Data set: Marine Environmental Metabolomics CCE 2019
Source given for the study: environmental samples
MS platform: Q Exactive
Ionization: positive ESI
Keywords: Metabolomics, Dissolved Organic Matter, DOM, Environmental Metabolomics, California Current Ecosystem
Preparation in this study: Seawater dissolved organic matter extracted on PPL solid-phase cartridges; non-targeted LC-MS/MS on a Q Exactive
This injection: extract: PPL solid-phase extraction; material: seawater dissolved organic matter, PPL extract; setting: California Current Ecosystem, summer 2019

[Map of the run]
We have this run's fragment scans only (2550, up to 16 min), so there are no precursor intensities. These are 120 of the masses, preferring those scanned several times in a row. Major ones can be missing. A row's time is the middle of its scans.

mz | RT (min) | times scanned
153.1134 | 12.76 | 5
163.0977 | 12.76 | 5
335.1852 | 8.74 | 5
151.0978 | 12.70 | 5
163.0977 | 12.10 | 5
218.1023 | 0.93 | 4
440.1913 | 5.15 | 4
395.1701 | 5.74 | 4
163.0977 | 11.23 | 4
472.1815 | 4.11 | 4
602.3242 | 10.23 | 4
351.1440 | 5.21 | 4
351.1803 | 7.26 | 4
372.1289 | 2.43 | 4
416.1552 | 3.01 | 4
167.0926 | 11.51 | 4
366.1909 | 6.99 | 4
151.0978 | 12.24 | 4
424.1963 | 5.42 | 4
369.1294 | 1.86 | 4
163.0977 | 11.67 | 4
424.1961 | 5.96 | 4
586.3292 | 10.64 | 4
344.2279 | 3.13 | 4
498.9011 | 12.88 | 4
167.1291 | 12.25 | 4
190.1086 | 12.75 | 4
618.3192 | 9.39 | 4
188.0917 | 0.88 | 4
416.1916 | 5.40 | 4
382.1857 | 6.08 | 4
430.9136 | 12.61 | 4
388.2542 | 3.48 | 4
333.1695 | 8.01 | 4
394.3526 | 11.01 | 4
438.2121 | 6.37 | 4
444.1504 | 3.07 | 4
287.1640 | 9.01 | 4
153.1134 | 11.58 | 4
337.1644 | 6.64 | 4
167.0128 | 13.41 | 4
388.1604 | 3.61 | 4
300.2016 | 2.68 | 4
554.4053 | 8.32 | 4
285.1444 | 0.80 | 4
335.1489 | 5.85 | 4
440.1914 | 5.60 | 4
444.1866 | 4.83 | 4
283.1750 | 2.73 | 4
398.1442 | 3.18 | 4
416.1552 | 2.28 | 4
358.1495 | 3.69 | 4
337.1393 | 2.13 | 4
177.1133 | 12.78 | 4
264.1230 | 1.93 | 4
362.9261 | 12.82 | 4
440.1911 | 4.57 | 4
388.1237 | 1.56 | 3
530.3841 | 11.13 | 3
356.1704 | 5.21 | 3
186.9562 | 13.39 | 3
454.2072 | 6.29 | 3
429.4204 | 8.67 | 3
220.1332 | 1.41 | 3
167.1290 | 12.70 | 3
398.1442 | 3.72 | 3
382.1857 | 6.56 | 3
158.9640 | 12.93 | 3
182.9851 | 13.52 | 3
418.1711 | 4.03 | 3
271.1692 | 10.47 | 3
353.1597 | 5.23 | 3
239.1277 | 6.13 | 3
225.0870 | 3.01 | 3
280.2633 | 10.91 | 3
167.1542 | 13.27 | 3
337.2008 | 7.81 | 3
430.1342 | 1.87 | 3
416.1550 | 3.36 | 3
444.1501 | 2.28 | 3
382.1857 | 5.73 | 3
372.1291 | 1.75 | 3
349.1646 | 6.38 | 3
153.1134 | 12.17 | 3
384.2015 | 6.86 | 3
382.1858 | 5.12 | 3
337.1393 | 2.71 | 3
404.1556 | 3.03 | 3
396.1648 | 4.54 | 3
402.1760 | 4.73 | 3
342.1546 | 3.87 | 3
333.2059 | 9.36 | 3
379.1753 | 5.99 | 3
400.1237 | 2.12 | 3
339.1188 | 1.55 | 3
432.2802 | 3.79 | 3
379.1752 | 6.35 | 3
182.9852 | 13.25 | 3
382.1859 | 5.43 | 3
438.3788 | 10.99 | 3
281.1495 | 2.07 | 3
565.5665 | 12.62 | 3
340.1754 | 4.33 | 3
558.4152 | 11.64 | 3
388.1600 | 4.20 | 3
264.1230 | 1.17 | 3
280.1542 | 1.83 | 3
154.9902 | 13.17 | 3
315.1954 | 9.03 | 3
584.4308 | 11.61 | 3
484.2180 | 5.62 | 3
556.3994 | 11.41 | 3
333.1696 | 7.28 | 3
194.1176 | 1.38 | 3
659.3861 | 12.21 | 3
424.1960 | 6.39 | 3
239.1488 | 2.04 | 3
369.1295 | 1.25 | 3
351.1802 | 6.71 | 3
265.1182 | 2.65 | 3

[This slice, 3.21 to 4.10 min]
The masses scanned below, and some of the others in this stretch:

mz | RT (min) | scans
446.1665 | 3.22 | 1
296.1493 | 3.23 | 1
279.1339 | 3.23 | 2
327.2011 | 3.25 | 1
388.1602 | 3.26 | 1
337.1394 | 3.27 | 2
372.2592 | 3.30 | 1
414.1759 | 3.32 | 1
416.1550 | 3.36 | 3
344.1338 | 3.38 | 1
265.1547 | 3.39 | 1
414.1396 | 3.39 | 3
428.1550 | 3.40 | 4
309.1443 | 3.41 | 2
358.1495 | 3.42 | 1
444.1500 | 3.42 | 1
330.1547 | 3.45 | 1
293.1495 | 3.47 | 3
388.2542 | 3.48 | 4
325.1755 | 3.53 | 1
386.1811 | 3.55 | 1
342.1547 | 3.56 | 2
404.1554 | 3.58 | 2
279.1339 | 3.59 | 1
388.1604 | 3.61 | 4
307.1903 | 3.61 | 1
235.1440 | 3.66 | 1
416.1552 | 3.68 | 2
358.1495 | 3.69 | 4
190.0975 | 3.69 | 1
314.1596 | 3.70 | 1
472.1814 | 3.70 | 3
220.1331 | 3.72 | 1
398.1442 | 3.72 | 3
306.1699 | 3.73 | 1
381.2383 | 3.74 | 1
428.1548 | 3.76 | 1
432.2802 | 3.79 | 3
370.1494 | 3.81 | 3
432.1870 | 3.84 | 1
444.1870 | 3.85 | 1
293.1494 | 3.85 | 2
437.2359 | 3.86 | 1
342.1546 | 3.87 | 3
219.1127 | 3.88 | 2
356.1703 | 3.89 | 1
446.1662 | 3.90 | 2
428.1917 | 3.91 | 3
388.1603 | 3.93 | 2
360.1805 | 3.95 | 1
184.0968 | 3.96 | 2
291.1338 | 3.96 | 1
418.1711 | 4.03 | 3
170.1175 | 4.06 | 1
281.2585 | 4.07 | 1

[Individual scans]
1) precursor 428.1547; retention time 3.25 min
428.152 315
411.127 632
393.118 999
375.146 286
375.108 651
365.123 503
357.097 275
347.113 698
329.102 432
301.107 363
C19H26NO10+; most likely C19H22O10 as [M+NH4]+. No structure assigned.
Peaks: 428.152: C19H26NO10+ precursor; 393.118: C19H21O9+ loss of H2O + NH3; 375.108: C19H19O8+ loss of 2 H2O + NH3; 357.097: C19H17O7+; 347.113: C18H19O7+; 329.102: C18H17O6+; 301.107: C17H17O5+

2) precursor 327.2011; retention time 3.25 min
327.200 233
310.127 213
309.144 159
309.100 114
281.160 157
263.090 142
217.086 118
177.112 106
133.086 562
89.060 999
[M+H]+ of C14H30O8; a weak lead is heptaethylene glycol, OCCOCCOCCOCCOCCOCCOCCO or something close to it.
Peaks: 327.200: C14H31O8+ precursor; 281.160: C12H25O7+ loss of C2H6O; 177.112: C8H17O4+; 89.060: C4H9O2+
Structure candidates for C14H30O8 [M+H]+, most likely first: 0.14 heptaethylene glycol, OCCOCCOCCOCCOCCOCCOCCO; 0.86 none of these

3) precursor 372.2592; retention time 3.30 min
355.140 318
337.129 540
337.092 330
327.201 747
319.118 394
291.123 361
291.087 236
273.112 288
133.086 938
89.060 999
Ion formula C16H38NO8+; adduct and structure open. A better scan would help confirm this. Some main peaks are unassigned, so the spectrum may be mixed.

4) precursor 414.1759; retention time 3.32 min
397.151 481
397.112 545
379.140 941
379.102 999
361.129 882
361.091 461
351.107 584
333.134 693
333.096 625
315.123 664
C19H28NO9+; most likely C19H24O9 as [M+NH4]+. No structure assigned.
Peaks: 397.151: C19H25O9+ loss of NH3; 379.140: C19H23O8+ loss of H2O + NH3; 361.129: C19H21O7+ loss of 2 H2O + NH3; 351.107: C17H19O8+; 333.134: C18H21O6+; 315.123: C18H19O5+

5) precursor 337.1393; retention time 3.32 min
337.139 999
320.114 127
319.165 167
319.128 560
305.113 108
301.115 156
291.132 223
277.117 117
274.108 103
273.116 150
Best ion formula, uncertain: C16H21N2O6+. A better scan would help confirm this.

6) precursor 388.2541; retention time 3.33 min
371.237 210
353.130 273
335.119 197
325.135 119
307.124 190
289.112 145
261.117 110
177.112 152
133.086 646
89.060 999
[M+NH4]+ of C16H34O9, probably Octaethylene glycol, OCCOCCOCCOCCOCCOCCOCCOCCO. A better scan would help confirm this.
Peaks: 177.112: C8H17O4+; 89.060: C4H9O2+
Structure candidates for C16H34O9 [M+NH4]+, most likely first: 0.78 Octaethylene glycol, OCCOCCOCCOCCOCCOCCOCCOCCO; 0.22 none of these

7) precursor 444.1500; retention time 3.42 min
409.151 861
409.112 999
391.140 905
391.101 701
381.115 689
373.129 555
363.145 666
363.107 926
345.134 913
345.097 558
C19H26NO11+; most likely C19H22O11 as [M+NH4]+. No structure assigned.

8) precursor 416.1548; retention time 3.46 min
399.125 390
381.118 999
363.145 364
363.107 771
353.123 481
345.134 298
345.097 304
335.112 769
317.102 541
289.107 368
C18H26NO10+; most likely C18H22O10 as [M+NH4]+. No structure assigned.
Peaks: 381.118: C18H21O9+ loss of H2O + NH3; 353.123: C17H21O8+ loss of CH5NO2; 335.112: C17H19O7+; 317.102: C17H17O6+; 289.107: C16H17O5+

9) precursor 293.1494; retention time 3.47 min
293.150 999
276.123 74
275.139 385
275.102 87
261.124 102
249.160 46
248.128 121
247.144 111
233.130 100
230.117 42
C15H21N2O4+; most likely C15H20N2O4 as [M+H]+. No structure assigned.
Peaks: 293.150: C15H21N2O4+ precursor; 276.123: C15H18NO4+ loss of NH3; 275.139: C15H19N2O3+ loss of H2O; 261.124: C14H17N2O3+ loss of CH4O; 249.160: C14H21N2O2+ loss of CO2; 248.128: C14H18NO3+ loss of CH3NO; 247.144: C14H19N2O2+ loss of CH2O2; 233.130: C13H17N2O2+ loss of C2H4O2; 230.117: C14H16NO2+ loss of CH5NO2
Structure candidates for C15H20N2O4 [M+H]+, most likely first: 0.06 Bripiodionen, CC(C)C1OC(=C2C(=O)C(CC(N)=O)N=C2O)C=CC1C; 0.05 Epiderstatin, CC1CC(C)C(O)=NC1=CC(=O)CC1CC(=O)N=C(O)C1; 0.89 none of these

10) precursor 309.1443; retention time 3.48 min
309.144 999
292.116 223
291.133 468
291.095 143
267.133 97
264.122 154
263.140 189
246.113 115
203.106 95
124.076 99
Ion formula C15H21N2O5+; adduct and structure open. A better scan would help confirm this.

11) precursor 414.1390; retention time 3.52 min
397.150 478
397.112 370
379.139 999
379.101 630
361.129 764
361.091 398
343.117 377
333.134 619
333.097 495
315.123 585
C18H24NO10+; most likely C18H20O10 as [M+NH4]+. No structure assigned.

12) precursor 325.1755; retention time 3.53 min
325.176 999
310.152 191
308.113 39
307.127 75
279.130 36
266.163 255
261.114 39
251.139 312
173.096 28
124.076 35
Best ion formula, uncertain: C16H25N2O5+.
Peaks: 325.176: C16H25N2O5+ precursor; 310.152: C15H22N2O5+•; 266.163: C14H22N2O3+•; 261.114: C15H17O4+; 251.139: C13H19N2O3+ loss of C3H6O2; 173.096: C12H13O+; 124.076: C7H10NO+

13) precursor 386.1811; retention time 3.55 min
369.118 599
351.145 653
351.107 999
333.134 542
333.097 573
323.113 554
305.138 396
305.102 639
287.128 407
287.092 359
C18H28NO8+; most likely C18H24O8 as [M+NH4]+. No structure assigned.
Peaks: 351.145: C18H23O7+ loss of H2O + NH3; 333.134: C18H21O6+ loss of 2 H2O + NH3; 323.113: C16H19O7+; 305.138: C17H21O5+; 305.102: C16H17O6+; 287.128: C17H19O4+; 287.092: C16H15O5+

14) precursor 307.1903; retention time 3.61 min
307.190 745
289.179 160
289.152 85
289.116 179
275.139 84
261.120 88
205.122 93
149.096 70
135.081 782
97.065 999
Ion formula C18H27O4+; adduct and structure open.
Peaks: 307.190: C18H27O4+ precursor; 205.122: C13H17O2+; 149.096: C10H13O+; 135.081: C9H11O+; 97.065: C6H9O+

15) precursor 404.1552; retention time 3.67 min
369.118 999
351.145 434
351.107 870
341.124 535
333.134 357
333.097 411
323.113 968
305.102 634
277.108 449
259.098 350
C17H26NO10+; most likely C17H22O10 as [M+NH4]+. No structure assigned.
Peaks: 369.118: C17H21O9+ loss of H2O + NH3; 351.107: C17H19O8+ loss of 2 H2O + NH3; 341.124: C16H21O8+ loss of CH5NO2; 323.113: C16H19O7+; 305.102: C16H17O6+; 277.108: C15H17O5+; 259.098: C15H15O4+

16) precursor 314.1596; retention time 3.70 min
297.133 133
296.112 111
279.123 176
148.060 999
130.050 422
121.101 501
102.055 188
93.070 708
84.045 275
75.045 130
Ion formula C15H24NO6+; adduct and structure open. Class: Carboxylic acids and derivatives.
Peaks: 297.133: C15H21O6+ loss of NH3; 279.123: C15H19O5+ loss of H2O + NH3; 148.060: C5H10NO4+; 130.050: C5H8NO3+; 121.101: C9H13+; 102.055: C4H8NO2+; 93.070: C7H9+; 84.045: C4H6NO+; 75.045: C3H7O2+

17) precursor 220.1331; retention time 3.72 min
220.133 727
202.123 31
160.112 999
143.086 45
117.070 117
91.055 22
Ion formula C13H18NO2+; adduct and structure open.
Peaks: 220.133: C13H18NO2+ precursor; 160.112: C11H14N+ loss of C2H4O2; 143.086: C11H11+ loss of C2H7NO2; 117.070: C9H9+
Structure candidates for C13H17NO2 [M+H]+, most likely first: 0.30 methyl (2S,5R)-5-benzylpyrrolidine-2-carboxylate, COC(=O)C1CCC(Cc2ccccc2)N1; 0.03 methyl 6-phenylpiperidine-2-carboxylate, COC(=O)C1CCCC(c2ccccc2)N1; 0.67 none of these

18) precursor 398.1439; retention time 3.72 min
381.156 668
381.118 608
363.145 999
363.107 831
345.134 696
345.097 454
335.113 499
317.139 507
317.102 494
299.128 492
Ion formula C18H24NO9+; adduct and structure open.

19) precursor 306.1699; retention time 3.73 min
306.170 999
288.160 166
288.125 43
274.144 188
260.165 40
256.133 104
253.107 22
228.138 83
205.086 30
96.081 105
C17H24NO4+; most likely C17H23NO4 as [M+H]+. No structure assigned.
Peaks: 306.170: C17H24NO4+ precursor; 288.160: C17H22NO3+ loss of H2O; 274.144: C16H20NO3+ loss of CH4O; 260.165: C16H22NO2+ loss of CH2O2; 256.133: C16H18NO2+; 228.138: C15H18NO+ loss of C2H6O3; 205.086: C12H13O3+; 96.081: C6H10N+

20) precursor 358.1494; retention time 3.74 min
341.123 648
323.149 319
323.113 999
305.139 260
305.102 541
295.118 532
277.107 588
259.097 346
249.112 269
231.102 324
C16H24NO8+; most likely C16H20O8 as [M+NH4]+. No structure assigned.
Peaks: 323.113: C16H19O7+ loss of H2O + NH3; 305.102: C16H17O6+ loss of 2 H2O + NH3; 295.118: C15H19O6+ loss of CH5NO2; 277.107: C15H17O5+; 259.097: C15H15O4+; 249.112: C14H17O4+; 231.102: C14H15O3+

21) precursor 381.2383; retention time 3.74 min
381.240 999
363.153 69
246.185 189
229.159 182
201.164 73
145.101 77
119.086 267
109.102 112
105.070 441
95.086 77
Best ion formula, uncertain: C20H33N2O5+. This ion alone may not settle the call.
Peaks: 381.240: C20H33N2O5+ precursor; 246.185: C16H24NO+; 229.159: C16H21O+; 201.164: C15H21+; 119.086: C9H11+; 109.102: C8H13+; 105.070: C8H9+; 95.086: C7H11+

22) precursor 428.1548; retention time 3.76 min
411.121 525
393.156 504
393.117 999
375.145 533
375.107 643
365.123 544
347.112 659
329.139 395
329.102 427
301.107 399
C19H26NO10+; most likely C19H22O10 as [M+NH4]+. No structure assigned.

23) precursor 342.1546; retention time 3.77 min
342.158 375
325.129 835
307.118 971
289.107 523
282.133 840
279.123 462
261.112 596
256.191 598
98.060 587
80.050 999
Ion formula C16H24NO7+; adduct and structure open.
Peaks: 342.158: C16H24NO7+ precursor; 325.129: C16H21O7+ loss of NH3; 307.118: C16H19O6+ loss of H2O + NH3; 289.107: C16H17O5+ loss of 2 H2O + NH3; 282.133: C14H20NO5+ loss of C2H4O2; 279.123: C15H19O5+ loss of CH5NO2; 261.112: C15H17O4+

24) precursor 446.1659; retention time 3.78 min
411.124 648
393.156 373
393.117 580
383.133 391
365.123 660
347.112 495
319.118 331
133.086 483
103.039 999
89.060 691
C19H28NO11+; most likely C19H24O11 as [M+NH4]+. No structure assigned.

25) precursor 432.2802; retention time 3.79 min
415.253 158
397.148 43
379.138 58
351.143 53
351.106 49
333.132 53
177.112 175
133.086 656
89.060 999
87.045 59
[M+NH4]+ of C18H38O10, probably Nonaethylene glycol, OCCOCCOCCOCCOCCOCCOCCOCCOCCO. Class: Organooxygen compounds.
Peaks: 177.112: C8H17O4+; 89.060: C4H9O2+; 87.045: C4H7O2+
Structure candidates for C18H38O10 [M+NH4]+, most likely first: 0.85 Nonaethylene glycol, OCCOCCOCCOCCOCCOCCOCCOCCOCCO; 0.15 none of these

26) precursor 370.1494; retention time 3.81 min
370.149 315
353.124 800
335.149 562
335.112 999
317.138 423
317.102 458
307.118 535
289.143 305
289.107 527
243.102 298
Ion formula C17H24NO8+; adduct and structure open.
Peaks: 370.149: C17H24NO8+ precursor; 353.124: C17H21O8+ loss of NH3; 307.118: C16H19O6+ loss of CH5NO2; 289.107: C16H17O5+; 243.102: C15H15O3+

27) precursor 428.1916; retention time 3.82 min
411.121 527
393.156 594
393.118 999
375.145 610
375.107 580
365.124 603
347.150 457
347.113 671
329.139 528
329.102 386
C20H30NO9+; most likely C20H26O9 as [M+NH4]+. No structure assigned.
Peaks: 393.156: C20H25O8+ loss of H2O + NH3; 375.145: C20H23O7+ loss of 2 H2O + NH3; 365.124: C18H21O8+; 347.150: C19H23O6+; 347.113: C18H19O7+; 329.139: C19H21O5+; 329.102: C18H17O6+

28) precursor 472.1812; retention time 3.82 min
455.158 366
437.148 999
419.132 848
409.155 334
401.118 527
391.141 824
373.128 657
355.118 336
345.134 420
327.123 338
C21H30NO11+; most likely C21H26O11 as [M+NH4]+. No structure assigned.

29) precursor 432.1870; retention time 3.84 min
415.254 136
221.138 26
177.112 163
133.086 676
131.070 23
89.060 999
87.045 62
Best ion formula, uncertain: C19H30NO10+.
Peaks: 177.112: C8H17O4+; 89.060: C4H9O2+; 87.045: C4H7O2+

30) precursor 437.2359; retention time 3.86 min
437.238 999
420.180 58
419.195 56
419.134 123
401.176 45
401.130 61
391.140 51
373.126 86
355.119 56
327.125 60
Elutes with scan 25, and together they fit one molecule, C18H38O10, as [M+NH4]+ there and [M+Na]+ here. The ion is then C18H38NaO10+.

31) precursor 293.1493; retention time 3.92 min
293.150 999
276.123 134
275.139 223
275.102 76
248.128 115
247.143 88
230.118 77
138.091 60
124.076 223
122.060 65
C15H21N2O4+; most likely C15H20N2O4 as [M+H]+. No structure assigned.
Peaks: 293.150: C15H21N2O4+ precursor; 276.123: C15H18NO4+ loss of NH3; 248.128: C14H18NO3+ loss of CH3NO; 230.118: C14H16NO2+ loss of CH5NO2; 138.091: C8H12NO+; 124.076: C7H10NO+; 122.060: C7H8NO+

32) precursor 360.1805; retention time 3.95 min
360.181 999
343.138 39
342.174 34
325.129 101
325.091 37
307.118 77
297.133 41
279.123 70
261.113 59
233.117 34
Formula: undetermined. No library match.

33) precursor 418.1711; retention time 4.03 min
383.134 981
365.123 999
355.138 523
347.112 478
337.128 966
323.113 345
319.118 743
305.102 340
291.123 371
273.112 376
C18H28NO10+; most likely C18H24O10 as [M+NH4]+. No structure assigned.
Peaks: 383.134: C18H23O9+ loss of H2O + NH3; 323.113: C16H19O7+; 319.118: C17H19O6+; 305.102: C16H17O6+; 291.123: C16H19O5+; 273.112: C16H17O4+

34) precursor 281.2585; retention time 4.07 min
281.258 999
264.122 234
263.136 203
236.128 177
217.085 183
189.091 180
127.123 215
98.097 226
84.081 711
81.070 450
Low-mass fragments fit 127.123 C7H15N2+, 98.097 C6H12N+, 84.081 C5H10N+, 81.070 C6H9+. Often a marker: 84.081 (lysine or pipecolate immonium); isomers are possible. Formula: undetermined. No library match.

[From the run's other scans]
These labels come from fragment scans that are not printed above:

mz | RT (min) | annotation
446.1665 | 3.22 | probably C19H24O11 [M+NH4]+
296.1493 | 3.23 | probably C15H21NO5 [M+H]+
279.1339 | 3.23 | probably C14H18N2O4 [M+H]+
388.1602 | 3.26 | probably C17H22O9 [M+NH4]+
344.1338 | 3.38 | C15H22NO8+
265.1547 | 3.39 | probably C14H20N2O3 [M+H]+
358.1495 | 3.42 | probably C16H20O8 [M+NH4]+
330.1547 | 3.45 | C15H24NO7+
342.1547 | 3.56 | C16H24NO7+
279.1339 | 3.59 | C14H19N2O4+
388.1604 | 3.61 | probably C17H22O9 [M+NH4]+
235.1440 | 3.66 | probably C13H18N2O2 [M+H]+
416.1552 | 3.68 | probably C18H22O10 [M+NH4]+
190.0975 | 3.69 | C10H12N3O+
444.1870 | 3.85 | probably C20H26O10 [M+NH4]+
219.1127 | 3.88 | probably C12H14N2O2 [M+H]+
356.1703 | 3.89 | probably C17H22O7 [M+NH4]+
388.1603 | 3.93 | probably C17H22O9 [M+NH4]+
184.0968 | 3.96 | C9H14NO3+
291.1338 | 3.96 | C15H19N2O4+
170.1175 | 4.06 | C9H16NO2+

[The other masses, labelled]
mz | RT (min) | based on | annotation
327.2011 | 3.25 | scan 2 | tentatively heptaethylene glycol or an isomer, C14H30O8 [M+H]+, usually a lab contaminant
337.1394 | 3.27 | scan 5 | tentatively C16H21N2O6+
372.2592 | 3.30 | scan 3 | probably C16H38NO8+ (the spectrum may be mixed)
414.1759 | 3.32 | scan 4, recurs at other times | probably C19H24O9 [M+NH4]+ (perhaps background, or a peak's tail)
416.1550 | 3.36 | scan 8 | probably C18H22O10 [M+NH4]+
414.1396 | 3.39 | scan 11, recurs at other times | probably C18H20O10 [M+NH4]+ (perhaps background, or a peak's tail)
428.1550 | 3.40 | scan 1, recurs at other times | probably C19H22O10 [M+NH4]+ (perhaps background, or a peak's tail)
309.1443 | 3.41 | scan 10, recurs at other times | probably C15H21N2O5+ (perhaps background, or a peak's tail)
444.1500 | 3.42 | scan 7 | probably C19H22O11 [M+NH4]+
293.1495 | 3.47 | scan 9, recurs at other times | probably C15H20N2O4 [M+H]+ (perhaps background, or a peak's tail)
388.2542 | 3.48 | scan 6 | likely Octaethylene glycol, C16H34O9 [M+NH4]+, usually a lab contaminant
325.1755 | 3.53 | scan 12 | tentatively C16H25N2O5+
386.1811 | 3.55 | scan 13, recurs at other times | probably C18H24O8 [M+NH4]+ (perhaps background, or a peak's tail)
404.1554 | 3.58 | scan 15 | probably C17H22O10 [M+NH4]+
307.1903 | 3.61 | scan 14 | C18H27O4+
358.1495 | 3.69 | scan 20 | probably C16H20O8 [M+NH4]+
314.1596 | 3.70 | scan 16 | C15H24NO6+
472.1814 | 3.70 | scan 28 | probably C21H26O11 [M+NH4]+
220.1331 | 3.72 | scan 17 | C13H18NO2+
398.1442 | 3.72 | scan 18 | probably C18H24NO9+
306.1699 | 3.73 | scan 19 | probably C17H23NO4 [M+H]+
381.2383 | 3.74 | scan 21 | tentatively C20H33N2O5+
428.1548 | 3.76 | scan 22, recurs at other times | probably C19H22O10 [M+NH4]+ (perhaps background, or a peak's tail)
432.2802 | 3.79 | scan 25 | likely Nonaethylene glycol, C18H38O10 [M+NH4]+, usually a lab contaminant
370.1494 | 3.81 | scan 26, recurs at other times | C17H24NO8+ (perhaps background, or a peak's tail)
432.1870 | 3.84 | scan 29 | tentatively C19H30NO10+
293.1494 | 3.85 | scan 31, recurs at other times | probably C15H20N2O4 [M+H]+ (perhaps background, or a peak's tail)
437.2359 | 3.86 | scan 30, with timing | probably [M+Na]+ of the molecule that gives 432.2802 (likely Nonaethylene glycol), usually a lab contaminant
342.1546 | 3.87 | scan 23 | C16H24NO7+
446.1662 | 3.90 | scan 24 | probably C19H24O11 [M+NH4]+
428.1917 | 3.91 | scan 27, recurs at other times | probably C20H26O9 [M+NH4]+ (perhaps background, or a peak's tail)
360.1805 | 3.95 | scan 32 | no label
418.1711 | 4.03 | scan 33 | probably C18H24O10 [M+NH4]+
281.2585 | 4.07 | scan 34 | no label

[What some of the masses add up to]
- At 3.79 min, 2 masses probably come from one molecule, likely Nonaethylene glycol (C18H38O10), usually a lab contaminant: 432.2802 [M+NH4]+ and 437.2359 [M+Na]+.